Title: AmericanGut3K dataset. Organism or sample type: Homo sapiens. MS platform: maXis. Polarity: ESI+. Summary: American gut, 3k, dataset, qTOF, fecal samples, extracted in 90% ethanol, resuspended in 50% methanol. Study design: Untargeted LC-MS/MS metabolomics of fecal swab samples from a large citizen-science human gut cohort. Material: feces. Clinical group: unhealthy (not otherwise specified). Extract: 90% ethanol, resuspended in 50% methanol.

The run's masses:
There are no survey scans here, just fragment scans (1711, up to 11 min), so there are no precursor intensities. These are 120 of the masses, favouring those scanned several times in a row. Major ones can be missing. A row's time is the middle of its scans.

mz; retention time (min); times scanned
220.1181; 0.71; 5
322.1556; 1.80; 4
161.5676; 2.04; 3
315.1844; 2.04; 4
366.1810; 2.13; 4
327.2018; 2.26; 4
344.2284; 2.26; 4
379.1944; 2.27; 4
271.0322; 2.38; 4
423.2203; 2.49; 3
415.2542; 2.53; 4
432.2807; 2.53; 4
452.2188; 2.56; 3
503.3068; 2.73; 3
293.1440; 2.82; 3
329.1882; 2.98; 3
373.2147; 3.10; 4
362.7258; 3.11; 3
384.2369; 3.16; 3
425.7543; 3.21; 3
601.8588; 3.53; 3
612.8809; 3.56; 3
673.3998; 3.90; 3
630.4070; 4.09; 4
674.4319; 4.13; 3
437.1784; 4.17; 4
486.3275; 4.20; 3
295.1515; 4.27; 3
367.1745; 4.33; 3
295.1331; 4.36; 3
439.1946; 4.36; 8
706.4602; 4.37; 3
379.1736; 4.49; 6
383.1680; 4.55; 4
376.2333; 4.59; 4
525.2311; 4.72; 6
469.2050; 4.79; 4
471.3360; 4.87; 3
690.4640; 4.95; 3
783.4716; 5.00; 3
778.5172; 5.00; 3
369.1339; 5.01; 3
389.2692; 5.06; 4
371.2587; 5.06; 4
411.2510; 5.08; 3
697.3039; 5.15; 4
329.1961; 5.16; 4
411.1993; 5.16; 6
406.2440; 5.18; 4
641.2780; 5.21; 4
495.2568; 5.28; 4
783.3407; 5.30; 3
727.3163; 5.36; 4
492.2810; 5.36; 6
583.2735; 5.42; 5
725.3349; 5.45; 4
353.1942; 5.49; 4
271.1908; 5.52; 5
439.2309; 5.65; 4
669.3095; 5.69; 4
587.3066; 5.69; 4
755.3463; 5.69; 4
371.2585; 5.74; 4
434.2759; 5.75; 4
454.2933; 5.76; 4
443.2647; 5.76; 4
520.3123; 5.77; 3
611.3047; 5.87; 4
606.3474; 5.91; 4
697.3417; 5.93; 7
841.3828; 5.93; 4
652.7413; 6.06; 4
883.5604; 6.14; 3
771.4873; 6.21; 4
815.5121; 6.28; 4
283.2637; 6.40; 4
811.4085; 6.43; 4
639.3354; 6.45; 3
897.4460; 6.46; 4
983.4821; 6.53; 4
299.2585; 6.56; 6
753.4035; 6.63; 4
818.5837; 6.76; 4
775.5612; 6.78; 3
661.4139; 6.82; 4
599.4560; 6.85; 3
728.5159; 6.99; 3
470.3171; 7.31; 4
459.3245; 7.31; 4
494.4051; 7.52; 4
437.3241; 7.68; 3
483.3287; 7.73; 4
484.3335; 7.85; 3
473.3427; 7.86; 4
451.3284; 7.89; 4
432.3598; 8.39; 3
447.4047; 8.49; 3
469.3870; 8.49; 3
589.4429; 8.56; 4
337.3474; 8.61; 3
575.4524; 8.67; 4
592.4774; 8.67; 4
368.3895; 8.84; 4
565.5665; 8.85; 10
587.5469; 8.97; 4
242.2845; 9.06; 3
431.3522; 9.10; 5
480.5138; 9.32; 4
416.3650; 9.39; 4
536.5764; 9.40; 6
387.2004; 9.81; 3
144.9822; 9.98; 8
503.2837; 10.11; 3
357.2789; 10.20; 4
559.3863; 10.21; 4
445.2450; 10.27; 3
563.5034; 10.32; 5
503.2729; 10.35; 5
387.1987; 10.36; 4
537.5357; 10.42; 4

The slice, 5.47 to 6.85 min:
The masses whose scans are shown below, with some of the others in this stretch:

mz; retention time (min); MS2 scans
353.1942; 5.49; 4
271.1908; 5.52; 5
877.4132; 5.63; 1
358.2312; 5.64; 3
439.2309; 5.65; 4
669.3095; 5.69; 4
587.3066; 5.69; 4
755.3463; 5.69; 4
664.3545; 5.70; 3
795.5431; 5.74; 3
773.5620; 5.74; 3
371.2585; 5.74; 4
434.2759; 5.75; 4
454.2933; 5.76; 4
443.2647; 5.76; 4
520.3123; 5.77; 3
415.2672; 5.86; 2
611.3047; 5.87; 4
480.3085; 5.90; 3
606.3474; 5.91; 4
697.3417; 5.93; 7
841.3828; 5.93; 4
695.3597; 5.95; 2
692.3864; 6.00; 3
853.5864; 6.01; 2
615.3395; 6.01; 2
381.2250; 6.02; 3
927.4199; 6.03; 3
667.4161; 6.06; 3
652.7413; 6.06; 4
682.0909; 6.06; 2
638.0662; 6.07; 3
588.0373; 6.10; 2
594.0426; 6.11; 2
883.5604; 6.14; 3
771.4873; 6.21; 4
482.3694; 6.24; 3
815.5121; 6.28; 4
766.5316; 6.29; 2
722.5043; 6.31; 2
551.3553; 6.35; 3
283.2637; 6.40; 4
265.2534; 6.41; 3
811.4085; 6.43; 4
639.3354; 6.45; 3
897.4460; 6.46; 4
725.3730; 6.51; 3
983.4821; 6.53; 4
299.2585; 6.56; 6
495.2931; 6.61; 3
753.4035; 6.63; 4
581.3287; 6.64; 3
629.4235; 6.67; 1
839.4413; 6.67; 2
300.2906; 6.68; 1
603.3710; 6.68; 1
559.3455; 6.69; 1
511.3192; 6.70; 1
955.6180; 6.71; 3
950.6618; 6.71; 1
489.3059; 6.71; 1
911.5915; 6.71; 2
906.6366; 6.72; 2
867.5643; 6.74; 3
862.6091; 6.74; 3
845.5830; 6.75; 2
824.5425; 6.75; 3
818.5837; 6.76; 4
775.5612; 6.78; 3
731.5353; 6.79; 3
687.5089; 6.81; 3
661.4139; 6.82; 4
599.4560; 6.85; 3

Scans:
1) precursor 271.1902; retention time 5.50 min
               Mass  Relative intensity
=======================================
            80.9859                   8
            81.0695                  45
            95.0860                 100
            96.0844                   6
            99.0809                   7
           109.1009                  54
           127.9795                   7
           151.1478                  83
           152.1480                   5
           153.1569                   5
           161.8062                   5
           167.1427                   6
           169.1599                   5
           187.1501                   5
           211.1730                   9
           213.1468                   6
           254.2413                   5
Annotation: C15H27O4+; most likely C15H26O4 as [M+H]+. No structure assigned.
Annotated peaks:
- 213.1468: C12H21O3+ (loss of C3H6O)
- 167.1427: C11H19O+
- 151.1478: C11H19+
- 109.1009: C8H13+
- 99.0809: C6H11O+
- 95.0860: C7H11+
- 81.0695: C6H9+
Possible structures for C15H26O4 [M+H]+ (probability):
- [(Z)-2-acetyloxyundec-5-enyl] acetate, CCCCCC=CCCC(COC(C)=O)OC(C)=O 8%
- CC(=O)OCCC1C(C)(C)CCCC1(C)OC(C)=O 4%
- CCCCCC=CCC(CCOC(C)=O)OC(C)=O (in silico) 3%
- not listed 85%

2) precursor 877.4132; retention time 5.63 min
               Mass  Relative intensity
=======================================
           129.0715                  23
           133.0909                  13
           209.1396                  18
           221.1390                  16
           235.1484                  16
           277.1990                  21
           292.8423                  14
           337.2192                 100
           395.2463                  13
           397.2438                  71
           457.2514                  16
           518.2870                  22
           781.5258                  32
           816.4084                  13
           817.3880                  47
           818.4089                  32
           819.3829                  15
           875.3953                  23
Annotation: Mass differences fit C2H4O2 to 817.3880.

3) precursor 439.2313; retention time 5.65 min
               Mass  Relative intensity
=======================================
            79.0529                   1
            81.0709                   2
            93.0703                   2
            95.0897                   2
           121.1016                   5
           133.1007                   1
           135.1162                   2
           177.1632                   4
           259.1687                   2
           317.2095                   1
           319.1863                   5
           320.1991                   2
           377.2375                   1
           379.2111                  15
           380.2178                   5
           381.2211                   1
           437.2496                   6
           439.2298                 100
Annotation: C21H36NaO8+; most likely C21H36O8 as [M+Na]+. No structure assigned. Class: Carboxylic acids and derivatives.
Annotated peaks:
- 439.2298: C21H36NaO8+ (precursor)
- 379.2111: C21H31O6+
- 320.1991: C19H28O4+•
- 319.1863: C17H28NaO4+
- 177.1632: C13H21+
- 135.1162: C10H15+
- 121.1016: C9H13+
- 93.0703: C7H9+

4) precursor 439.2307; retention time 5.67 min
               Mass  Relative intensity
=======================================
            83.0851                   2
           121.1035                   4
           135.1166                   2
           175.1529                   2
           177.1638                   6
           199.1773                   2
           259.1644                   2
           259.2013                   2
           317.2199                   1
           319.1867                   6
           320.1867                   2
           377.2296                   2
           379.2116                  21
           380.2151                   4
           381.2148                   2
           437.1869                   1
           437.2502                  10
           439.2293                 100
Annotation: C21H36NaO8+; most likely C21H36O8 as [M+Na]+. No structure assigned. Class: Carboxylic acids and derivatives.
Annotated peaks:
- 439.2293: C21H36NaO8+ (precursor)
- 379.2116: C21H31O6+
- 377.2296: C20H34NaO5+ (loss of CH2O3)
- 319.1867: C17H28NaO4+
- 259.2013: C16H28NaO+
- 177.1638: C13H21+
- 135.1166: C10H15+
- 83.0851: C6H11+

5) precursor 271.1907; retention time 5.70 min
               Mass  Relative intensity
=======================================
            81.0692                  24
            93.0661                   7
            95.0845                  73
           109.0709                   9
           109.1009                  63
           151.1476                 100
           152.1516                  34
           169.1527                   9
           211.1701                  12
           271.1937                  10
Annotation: C15H27O4+; most likely C15H26O4 as [M+H]+. No structure assigned.
Annotated peaks:
- 211.1701: C13H23O2+ (loss of C2H4O2)
- 151.1476: C11H19+
- 109.1009: C8H13+
- 95.0845: C7H11+
- 81.0692: C6H9+
Possible structures for C15H26O4 [M+H]+ (probability):
- [(Z)-2-acetyloxyundec-5-enyl] acetate, CCCCCC=CCCC(COC(C)=O)OC(C)=O 8%
- CC(=O)OCCC1C(C)(C)CCCC1(C)OC(C)=O 4%
- CCCCCC=CCC(CCOC(C)=O)OC(C)=O (in silico) 3%
- not listed 85%

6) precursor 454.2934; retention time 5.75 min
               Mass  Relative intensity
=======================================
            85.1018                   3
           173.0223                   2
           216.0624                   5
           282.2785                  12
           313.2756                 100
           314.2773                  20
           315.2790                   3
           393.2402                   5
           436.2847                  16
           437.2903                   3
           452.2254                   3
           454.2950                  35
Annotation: LPE 16:0, C21H44NO7P, [M+H]+; lysophosphatidylethanolamine by its class-specific fragments. Branching and the place of the chain on the backbone are not determined.
Annotated peaks:
- 454.2950: C21H45NO7P+ (precursor)
- 393.2402: C19H38O6P+ (loss of C2H7NO)
- 282.2785: C18H36NO+
- 216.0624: C5H15NO6P+

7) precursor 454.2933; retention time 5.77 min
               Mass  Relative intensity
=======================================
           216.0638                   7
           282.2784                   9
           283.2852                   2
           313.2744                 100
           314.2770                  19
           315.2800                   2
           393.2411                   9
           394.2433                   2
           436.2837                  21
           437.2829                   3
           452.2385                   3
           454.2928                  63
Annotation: lysophosphatidylethanolamine; LPE 16:0; C21H44NO7P; [M+H]+. The spectrum gives chain length, not branching or attachment site.
Annotated peaks:
- 454.2928: C21H45NO7P+ (precursor)
- 436.2837: C21H43NO6P+ (loss of H2O)
- 393.2411: C19H38O6P+ (loss of C2H7NO)
- 313.2744: C19H37O3+
- 282.2784: C18H36NO+

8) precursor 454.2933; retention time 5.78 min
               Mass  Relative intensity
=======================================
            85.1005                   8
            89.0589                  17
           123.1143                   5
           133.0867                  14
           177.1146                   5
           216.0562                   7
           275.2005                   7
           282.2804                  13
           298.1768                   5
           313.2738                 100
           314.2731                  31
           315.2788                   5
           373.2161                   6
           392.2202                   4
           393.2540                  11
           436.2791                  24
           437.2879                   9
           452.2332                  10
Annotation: LPE 16:0, C21H44NO7P, [M+H]+; lysophosphatidylethanolamine by its class-specific fragments. The spectrum gives chain length, not branching or attachment site.
Annotated peaks:
- 436.2791: C21H43NO6P+ (loss of H2O)
- 392.2202: C18H35NO6P+
- 313.2738: C19H37O3+
- 298.1768: C12H29NO5P+
- 282.2804: C18H36NO+
- 275.2005: C18H27O2+
- 89.0589: C4H9O2+
- 85.1005: C6H13+

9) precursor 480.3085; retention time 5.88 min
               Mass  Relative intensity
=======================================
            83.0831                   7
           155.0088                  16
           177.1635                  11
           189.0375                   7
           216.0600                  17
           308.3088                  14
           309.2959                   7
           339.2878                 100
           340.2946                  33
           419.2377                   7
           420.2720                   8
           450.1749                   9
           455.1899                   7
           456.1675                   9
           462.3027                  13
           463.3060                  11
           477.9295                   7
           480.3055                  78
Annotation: Level 3: LPE 18:1 | C23H46NO7P | [M+H]+.
Annotated peaks:
- 480.3055: C23H47NO7P+ (precursor)
- 339.2878: C21H39O3+
- 177.1635: C13H21+

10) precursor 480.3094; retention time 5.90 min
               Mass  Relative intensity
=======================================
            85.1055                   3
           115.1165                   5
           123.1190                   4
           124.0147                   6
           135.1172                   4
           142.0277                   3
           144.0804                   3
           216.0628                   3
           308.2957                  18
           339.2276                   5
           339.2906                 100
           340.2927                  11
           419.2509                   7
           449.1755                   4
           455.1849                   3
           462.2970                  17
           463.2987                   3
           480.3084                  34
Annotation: [M+H]+ of LPE 18:1, C23H46NO7P (rule-based lipid annotation). Double-bond position and branching are not determined.
Annotated peaks:
- 480.3084: C23H47NO7P+ (precursor)
- 462.2970: C23H45NO6P+ (loss of H2O)
- 339.2906: C21H39O3+
- 339.2276: C16H36O5P+
- 308.2957: C20H38NO+
- 135.1172: C10H15+
- 124.0147: C2H7NO3P+

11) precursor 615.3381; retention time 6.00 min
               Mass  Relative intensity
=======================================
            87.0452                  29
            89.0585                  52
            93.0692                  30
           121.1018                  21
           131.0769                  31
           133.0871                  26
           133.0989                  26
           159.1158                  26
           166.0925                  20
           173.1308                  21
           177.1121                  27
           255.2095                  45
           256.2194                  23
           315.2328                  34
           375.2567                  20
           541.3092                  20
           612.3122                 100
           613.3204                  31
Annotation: Ion formula probably C31H51O12+. This scan alone may not settle the call.

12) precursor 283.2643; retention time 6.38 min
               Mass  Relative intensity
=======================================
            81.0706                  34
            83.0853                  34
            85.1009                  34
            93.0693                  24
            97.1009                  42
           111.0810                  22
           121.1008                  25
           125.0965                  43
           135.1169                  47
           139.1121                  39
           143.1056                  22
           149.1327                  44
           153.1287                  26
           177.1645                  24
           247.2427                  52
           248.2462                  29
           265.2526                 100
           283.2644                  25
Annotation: The ion is C18H35O2+.
Annotated peaks:
- 283.2644: C18H35O2+ (precursor)
- 265.2526: C18H33O+ (loss of H2O)
- 247.2427: C18H31+ (loss of 2 H2O)
- 149.1327: C11H17+
- 143.1056: C8H15O2+
- 139.1121: C9H15O+
- 135.1169: C10H15+
- 125.0965: C8H13O+
- 121.1008: C9H13+
- 111.0810: C7H11O+
- 97.1009: C7H13+
- 93.0693: C7H9+
- 85.1009: C6H13+
- 83.0853: C6H11+
- 81.0706: C6H9+

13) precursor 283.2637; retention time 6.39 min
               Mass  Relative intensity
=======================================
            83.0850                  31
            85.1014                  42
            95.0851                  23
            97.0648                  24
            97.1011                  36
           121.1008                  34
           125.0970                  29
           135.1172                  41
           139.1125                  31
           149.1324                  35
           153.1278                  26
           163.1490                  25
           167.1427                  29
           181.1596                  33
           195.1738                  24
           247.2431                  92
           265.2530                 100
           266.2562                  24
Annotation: The ion is C18H35O2+.
Annotated peaks:
- 265.2530: C18H33O+ (loss of H2O)
- 247.2431: C18H31+ (loss of 2 H2O)
- 195.1738: C13H23O+ (loss of C5H12O)
- 167.1427: C11H19O+
- 153.1278: C10H17O+
- 149.1324: C11H17+
- 139.1125: C9H15O+
- 135.1172: C10H15+
- 121.1008: C9H13+
- 97.1011: C7H13+
- 97.0648: C6H9O+
- 95.0851: C7H11+
- 85.1014: C6H13+
- 83.0850: C6H11+

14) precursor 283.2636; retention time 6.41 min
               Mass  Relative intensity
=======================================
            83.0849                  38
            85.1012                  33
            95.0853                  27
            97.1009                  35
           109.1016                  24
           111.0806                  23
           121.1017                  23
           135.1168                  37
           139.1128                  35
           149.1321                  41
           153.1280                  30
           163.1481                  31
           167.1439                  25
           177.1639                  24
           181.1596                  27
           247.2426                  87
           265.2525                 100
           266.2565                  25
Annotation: The ion is C18H35O2+.
Annotated peaks:
- 265.2525: C18H33O+ (loss of H2O)
- 247.2426: C18H31+ (loss of 2 H2O)
- 153.1280: C10H17O+
- 149.1321: C11H17+
- 135.1168: C10H15+
- 121.1017: C9H13+
- 111.0806: C7H11O+
- 109.1016: C8H13+
- 97.1009: C7H13+
- 95.0853: C7H11+
- 85.1012: C6H13+
- 83.0849: C6H11+

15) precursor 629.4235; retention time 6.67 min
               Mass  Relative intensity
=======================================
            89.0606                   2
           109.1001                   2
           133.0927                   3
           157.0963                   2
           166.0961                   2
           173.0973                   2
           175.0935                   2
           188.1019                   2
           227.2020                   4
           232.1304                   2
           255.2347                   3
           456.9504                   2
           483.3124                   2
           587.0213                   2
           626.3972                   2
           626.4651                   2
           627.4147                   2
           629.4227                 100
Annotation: Ion formula probably C34H61O10+. This scan alone may not settle the call.

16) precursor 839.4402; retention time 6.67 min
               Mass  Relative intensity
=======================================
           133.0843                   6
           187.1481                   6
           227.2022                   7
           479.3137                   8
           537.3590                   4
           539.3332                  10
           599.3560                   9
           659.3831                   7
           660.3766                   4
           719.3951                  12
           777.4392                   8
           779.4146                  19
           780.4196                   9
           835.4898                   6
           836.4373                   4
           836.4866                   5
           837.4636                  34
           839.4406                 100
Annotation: Ion formula probably C41H68NaO16+. This scan alone may not settle the call.
Annotated peaks:
- 839.4406: C41H68NaO16+ (precursor)
- 779.4146: C39H64NaO14+ (loss of C2H4O2)
- 777.4392: C40H66NaO13+ (loss of CH2O3)
- 659.3831: C30H59O15+
- 599.3560: C33H52NaO8+
- 539.3332: C31H48NaO6+
- 537.3590: C27H53O10+
- 479.3137: C29H44NaO4+
- 187.1481: C14H19+

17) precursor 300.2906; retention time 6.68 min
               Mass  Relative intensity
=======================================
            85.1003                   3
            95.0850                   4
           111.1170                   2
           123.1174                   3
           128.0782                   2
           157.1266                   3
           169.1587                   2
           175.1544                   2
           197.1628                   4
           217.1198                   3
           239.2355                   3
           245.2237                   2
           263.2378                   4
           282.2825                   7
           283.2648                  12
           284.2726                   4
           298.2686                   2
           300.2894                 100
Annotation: The ion is C18H38NO2+.

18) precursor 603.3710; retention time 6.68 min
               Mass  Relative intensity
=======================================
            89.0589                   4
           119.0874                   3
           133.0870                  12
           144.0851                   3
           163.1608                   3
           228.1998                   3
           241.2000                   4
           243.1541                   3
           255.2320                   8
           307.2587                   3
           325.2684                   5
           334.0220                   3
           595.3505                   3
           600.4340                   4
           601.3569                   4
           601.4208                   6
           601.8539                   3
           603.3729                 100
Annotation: Ion formula probably C29H56NaO11+. Another ion of the same compound would help confirm this.

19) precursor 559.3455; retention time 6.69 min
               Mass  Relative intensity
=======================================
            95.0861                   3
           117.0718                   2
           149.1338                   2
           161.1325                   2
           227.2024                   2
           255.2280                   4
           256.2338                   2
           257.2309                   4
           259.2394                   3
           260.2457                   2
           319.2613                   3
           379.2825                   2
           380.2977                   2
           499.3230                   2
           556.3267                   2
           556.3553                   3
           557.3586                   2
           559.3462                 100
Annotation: The ion is C27H52NaO10+. Another ion of the same compound would help confirm this.

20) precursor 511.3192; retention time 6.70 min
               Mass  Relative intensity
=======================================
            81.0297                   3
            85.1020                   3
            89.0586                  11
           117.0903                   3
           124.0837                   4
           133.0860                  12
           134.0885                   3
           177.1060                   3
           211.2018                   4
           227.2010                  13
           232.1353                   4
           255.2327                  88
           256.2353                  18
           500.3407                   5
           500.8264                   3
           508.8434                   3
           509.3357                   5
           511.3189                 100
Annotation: Small ions: 89.0586 C4H9O2+.

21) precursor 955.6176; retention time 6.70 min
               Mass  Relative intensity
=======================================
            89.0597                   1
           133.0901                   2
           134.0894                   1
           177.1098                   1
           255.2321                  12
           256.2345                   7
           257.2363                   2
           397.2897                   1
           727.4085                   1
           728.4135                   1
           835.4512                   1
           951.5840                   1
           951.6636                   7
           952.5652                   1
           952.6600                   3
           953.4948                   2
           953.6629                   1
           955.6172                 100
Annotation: The ion is C46H92NaO18+. Another ion of the same compound would help confirm this.

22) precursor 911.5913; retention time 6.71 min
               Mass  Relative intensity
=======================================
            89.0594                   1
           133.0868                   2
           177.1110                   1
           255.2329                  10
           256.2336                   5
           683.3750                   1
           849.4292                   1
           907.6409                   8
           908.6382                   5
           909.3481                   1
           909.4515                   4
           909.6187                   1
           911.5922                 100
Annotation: [M+Na]+ of C44H88O17; probably CCCCCCCCCCCCCC(=O)OCCOCCOCCOCCOCCOCCOCCOCCOCCOCCOCCOCCOCCOCCOCCO or a near isomer.

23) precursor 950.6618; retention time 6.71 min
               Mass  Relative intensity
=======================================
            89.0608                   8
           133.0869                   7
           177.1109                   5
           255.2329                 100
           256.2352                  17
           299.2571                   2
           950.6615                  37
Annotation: [M+NH4]+ of C46H92O18; probably CCCCCCCCCCCCCC(=O)OCCOCCOCCOCCOCCOCCOCCOCCOCCOCCOCCOCCOCCOCCOCCOCCO or a near isomer. Class: Fatty Acyls.
Annotated peaks:
- 950.6615: C46H96NO18+ (precursor)
- 255.2329: C16H31O2+

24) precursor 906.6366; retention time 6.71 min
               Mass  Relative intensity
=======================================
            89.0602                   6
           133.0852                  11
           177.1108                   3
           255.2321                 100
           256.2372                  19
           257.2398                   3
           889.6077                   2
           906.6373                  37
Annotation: Appears at about the same time as scan 22, and together they fit one molecule, C44H88O17, as [M+Na]+ there and [M+NH4]+ here. [M+NH4]+ of C44H88O17; probably CCCCCCCCCCCCCC(=O)OCCOCCOCCOCCOCCOCCOCCOCCOCCOCCOCCOCCOCCOCCOCCO or a near isomer. Class: Fatty Acyls.
Annotated peaks:
- 906.6373: C44H92NO17+ (precursor)
- 255.2321: C16H31O2+
- 89.0602: C4H9O2+

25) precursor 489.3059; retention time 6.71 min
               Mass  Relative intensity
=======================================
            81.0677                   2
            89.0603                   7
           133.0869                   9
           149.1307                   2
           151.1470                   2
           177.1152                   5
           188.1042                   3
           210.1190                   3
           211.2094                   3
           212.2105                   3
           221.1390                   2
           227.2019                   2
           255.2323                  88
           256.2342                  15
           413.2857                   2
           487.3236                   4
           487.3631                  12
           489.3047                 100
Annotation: Ion formula probably C25H45O9+. This spectrum alone may not be enough to confirm it.
Annotated peaks:
- 489.3047: C25H45O9+ (precursor)
- 255.2323: C16H31O2+
- 89.0603: C4H9O2+

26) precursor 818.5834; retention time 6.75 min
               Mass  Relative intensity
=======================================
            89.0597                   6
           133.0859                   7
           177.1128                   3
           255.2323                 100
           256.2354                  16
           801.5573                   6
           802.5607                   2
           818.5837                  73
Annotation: [M+NH4]+ of C40H80O15; probably CCCCCCCCCCCCCC(=O)OCCOCCOCCOCCOCCOCCOCCOCCOCCOCCOCCOCCOCCO or a near isomer. Class: Fatty Acyls.
Annotated peaks:
- 818.5837: C40H84NO15+ (precursor)
- 801.5573: C40H81O15+ (loss of NH3)
- 255.2323: C16H31O2+
- 89.0597: C4H9O2+

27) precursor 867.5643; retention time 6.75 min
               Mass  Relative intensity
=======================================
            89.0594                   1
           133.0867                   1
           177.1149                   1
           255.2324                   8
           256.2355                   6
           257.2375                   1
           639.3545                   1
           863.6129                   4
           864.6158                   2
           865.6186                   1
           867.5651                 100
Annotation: Ion formula probably C42H84NaO16+. Another ion of the same compound would help confirm this.

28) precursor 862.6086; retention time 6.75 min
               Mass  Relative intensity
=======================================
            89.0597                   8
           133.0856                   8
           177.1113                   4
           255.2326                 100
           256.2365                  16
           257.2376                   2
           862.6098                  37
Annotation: [M+NH4]+ of C42H84O16; probably CCCCCCCCCCCCCC(=O)OCCOCCOCCOCCOCCOCCOCCOCCOCCOCCOCCOCCOCCOCCO or a near isomer. Class: Fatty Acyls.
Annotated peaks:
- 862.6098: C42H88NO16+ (precursor)
- 255.2326: C16H31O2+
- 89.0597: C4H9O2+

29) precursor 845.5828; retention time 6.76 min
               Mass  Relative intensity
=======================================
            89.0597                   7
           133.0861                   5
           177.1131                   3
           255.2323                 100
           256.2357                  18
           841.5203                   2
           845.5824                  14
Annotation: Elutes with scan 28, and together they fit one molecule, C42H84O16, as [M+NH4]+ there and [M+H]+ here. Tentatively CCCCCCCCCCCCCC(=O)OCCOCCOCCOCCOCCOCCOCCOCCOCCOCCOCCOCCOCCOCCO or a related isomer (C42H84O16, [M+H]+).
Annotated peaks:
- 845.5824: C42H85O16+ (precursor)
- 255.2323: C16H31O2+
- 89.0597: C4H9O2+

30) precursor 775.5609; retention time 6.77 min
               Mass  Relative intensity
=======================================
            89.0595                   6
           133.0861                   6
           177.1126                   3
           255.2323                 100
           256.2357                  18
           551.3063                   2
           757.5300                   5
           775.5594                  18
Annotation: Ion formula probably C39H81O14+. What was isolated is the M+2 isotope of that ion.

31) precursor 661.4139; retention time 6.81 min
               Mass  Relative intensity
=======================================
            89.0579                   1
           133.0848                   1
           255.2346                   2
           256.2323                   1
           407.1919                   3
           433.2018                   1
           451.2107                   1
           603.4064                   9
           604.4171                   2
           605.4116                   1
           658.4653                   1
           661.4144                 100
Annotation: C32H62NaO12+; most likely C32H62O12 as [M+Na]+. No structure assigned. Class: Carboxylic acids and derivatives.
Annotated peaks:
- 661.4144: C32H62NaO12+ (precursor)
- 433.2018: C18H34NaO10+
- 407.1919: C18H31O10+
Possible structures for C32H62O12 [M+Na]+ (probability):
- CCCCCCCCCCCCCC(=O)OCCOCCOCCOCCOCCOCCOCCOCCOCC(=O)O (in silico) 23%
- not listed 77%

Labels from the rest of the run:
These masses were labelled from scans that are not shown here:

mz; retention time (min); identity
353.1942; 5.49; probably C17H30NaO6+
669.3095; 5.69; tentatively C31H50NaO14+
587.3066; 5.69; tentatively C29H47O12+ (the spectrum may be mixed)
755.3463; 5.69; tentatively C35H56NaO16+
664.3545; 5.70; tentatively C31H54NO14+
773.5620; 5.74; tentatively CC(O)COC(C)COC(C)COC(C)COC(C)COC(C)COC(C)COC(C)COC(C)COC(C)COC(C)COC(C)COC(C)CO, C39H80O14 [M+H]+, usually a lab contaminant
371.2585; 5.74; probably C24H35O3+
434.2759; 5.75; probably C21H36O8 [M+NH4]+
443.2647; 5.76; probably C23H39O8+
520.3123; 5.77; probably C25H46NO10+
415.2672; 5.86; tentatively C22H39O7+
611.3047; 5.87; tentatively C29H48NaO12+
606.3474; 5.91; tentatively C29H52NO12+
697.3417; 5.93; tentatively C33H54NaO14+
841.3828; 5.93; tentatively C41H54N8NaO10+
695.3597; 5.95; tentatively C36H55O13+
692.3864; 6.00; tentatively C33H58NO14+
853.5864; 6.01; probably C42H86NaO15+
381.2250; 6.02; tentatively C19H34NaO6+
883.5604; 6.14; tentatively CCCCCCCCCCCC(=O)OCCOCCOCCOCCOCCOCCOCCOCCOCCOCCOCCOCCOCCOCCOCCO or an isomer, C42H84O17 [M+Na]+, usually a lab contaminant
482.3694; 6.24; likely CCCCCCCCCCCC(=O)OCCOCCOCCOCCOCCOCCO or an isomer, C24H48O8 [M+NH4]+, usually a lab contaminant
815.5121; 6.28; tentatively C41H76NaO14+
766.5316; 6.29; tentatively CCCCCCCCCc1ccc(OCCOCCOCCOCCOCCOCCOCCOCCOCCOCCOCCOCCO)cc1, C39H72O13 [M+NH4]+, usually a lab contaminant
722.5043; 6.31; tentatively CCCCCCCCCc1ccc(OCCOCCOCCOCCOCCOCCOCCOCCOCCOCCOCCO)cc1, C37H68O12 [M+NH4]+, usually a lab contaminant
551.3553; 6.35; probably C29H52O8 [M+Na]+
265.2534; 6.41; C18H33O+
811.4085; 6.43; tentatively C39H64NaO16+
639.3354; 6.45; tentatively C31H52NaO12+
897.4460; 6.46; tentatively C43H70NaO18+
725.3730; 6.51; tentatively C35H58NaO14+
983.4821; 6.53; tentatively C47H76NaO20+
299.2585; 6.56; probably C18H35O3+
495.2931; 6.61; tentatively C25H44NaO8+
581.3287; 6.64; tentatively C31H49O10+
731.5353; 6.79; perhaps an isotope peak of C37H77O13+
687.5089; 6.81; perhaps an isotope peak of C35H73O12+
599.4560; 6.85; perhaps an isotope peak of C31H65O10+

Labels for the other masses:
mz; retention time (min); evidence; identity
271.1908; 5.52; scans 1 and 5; probably C15H26O4 [M+H]+
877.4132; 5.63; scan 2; no label
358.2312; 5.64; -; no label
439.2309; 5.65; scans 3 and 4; probably C21H36O8 [M+Na]+
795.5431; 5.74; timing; probably [M+Na]+ of the molecule that gives 773.5620 (C39H80O14), usually a lab contaminant
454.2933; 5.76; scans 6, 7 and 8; LPE 16:0, C21H44NO7P [M+H]+
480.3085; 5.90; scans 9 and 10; LPE 18:1, C23H46NO7P [M+H]+
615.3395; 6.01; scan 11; tentatively C31H51O12+
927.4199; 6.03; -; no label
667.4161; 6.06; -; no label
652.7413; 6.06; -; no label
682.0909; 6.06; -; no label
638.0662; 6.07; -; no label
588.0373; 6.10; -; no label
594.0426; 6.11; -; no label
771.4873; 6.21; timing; probably [M+Na]+ of the molecule that gives 766.5316 (C39H72O13), usually a lab contaminant
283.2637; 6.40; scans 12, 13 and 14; C18H35O2+
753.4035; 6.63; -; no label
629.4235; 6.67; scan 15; tentatively C34H61O10+, in a PEG-type series, so probably a contaminant
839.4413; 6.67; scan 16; tentatively C41H68NaO16+
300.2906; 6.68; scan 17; probably C18H38NO2+
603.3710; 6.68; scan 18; tentatively C29H56NaO11+
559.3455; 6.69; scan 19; probably C27H52NaO10+
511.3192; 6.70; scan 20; no label
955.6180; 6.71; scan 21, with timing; probably [M+Na]+ of the molecule that gives 950.6618 (C46H92O18), usually a lab contaminant
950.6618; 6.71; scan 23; likely CCCCCCCCCCCCCC(=O)OCCOCCOCCOCCOCCOCCOCCOCCOCCOCCOCCOCCOCCOCCOCCOCCO or an isomer, C46H92O18 [M+NH4]+, usually a lab contaminant
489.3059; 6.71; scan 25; tentatively C25H45O9+
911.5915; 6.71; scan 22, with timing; probably [M+Na]+ of the molecule that gives 906.6366 (C44H88O17), usually a lab contaminant
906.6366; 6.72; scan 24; likely CCCCCCCCCCCCCC(=O)OCCOCCOCCOCCOCCOCCOCCOCCOCCOCCOCCOCCOCCOCCOCCO or an isomer, C44H88O17 [M+NH4]+, usually a lab contaminant
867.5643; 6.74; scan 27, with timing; probably [M+Na]+ of the molecule that gives 862.6091 (C42H84O16), usually a lab contaminant
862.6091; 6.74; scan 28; likely CCCCCCCCCCCCCC(=O)OCCOCCOCCOCCOCCOCCOCCOCCOCCOCCOCCOCCOCCOCCO or an isomer, C42H84O16 [M+NH4]+, usually a lab contaminant
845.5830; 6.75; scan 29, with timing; probably [M+H]+ of the molecule that gives 862.6091 (C42H84O16), usually a lab contaminant
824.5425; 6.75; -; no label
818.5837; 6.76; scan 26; likely CCCCCCCCCCCCCC(=O)OCCOCCOCCOCCOCCOCCOCCOCCOCCOCCOCCOCCOCCO or an isomer, C40H80O15 [M+NH4]+, usually a lab contaminant
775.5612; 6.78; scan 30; perhaps an isotope peak of C39H81O14+
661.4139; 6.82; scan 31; probably C32H62O12 [M+Na]+, in a PEG-type series, so probably a contaminant

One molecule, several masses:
- At 5.74 min, 2 masses probably come from one molecule, tentatively CC(O)COC(C)COC(C)COC(C)COC(C)COC(C)COC(C)COC(C)COC(C)COC(C)COC(C)COC(C)COC(C)CO (C39H80O14), usually a lab contaminant: 773.5620 [M+H]+ and 795.5431 [M+Na]+.
- At 6.29 min, 2 masses probably come from one molecule, tentatively CCCCCCCCCc1ccc(OCCOCCOCCOCCOCCOCCOCCOCCOCCOCCOCCOCCO)cc1 (C39H72O13), usually a lab contaminant: 766.5316 [M+NH4]+ and 771.4873 [M+Na]+.
- At 6.71 min, 2 masses probably come from one molecule, likely CCCCCCCCCCCCCC(=O)OCCOCCOCCOCCOCCOCCOCCOCCOCCOCCOCCOCCOCCOCCOCCOCCO or an isomer (C46H92O18), usually a lab contaminant: 950.6618 [M+NH4]+ and 955.6180 [M+Na]+.
- At 6.72 min, 2 masses probably come from one molecule, likely CCCCCCCCCCCCCC(=O)OCCOCCOCCOCCOCCOCCOCCOCCOCCOCCOCCOCCOCCOCCOCCO or an isomer (C44H88O17), usually a lab contaminant: 906.6366 [M+NH4]+ and 911.5915 [M+Na]+.
- At 6.74 min, 3 masses probably come from one molecule, likely CCCCCCCCCCCCCC(=O)OCCOCCOCCOCCOCCOCCOCCOCCOCCOCCOCCOCCOCCOCCO or an isomer (C42H84O16), usually a lab contaminant: 862.6091 [M+NH4]+, 845.5830 [M+H]+ and 867.5643 [M+Na]+.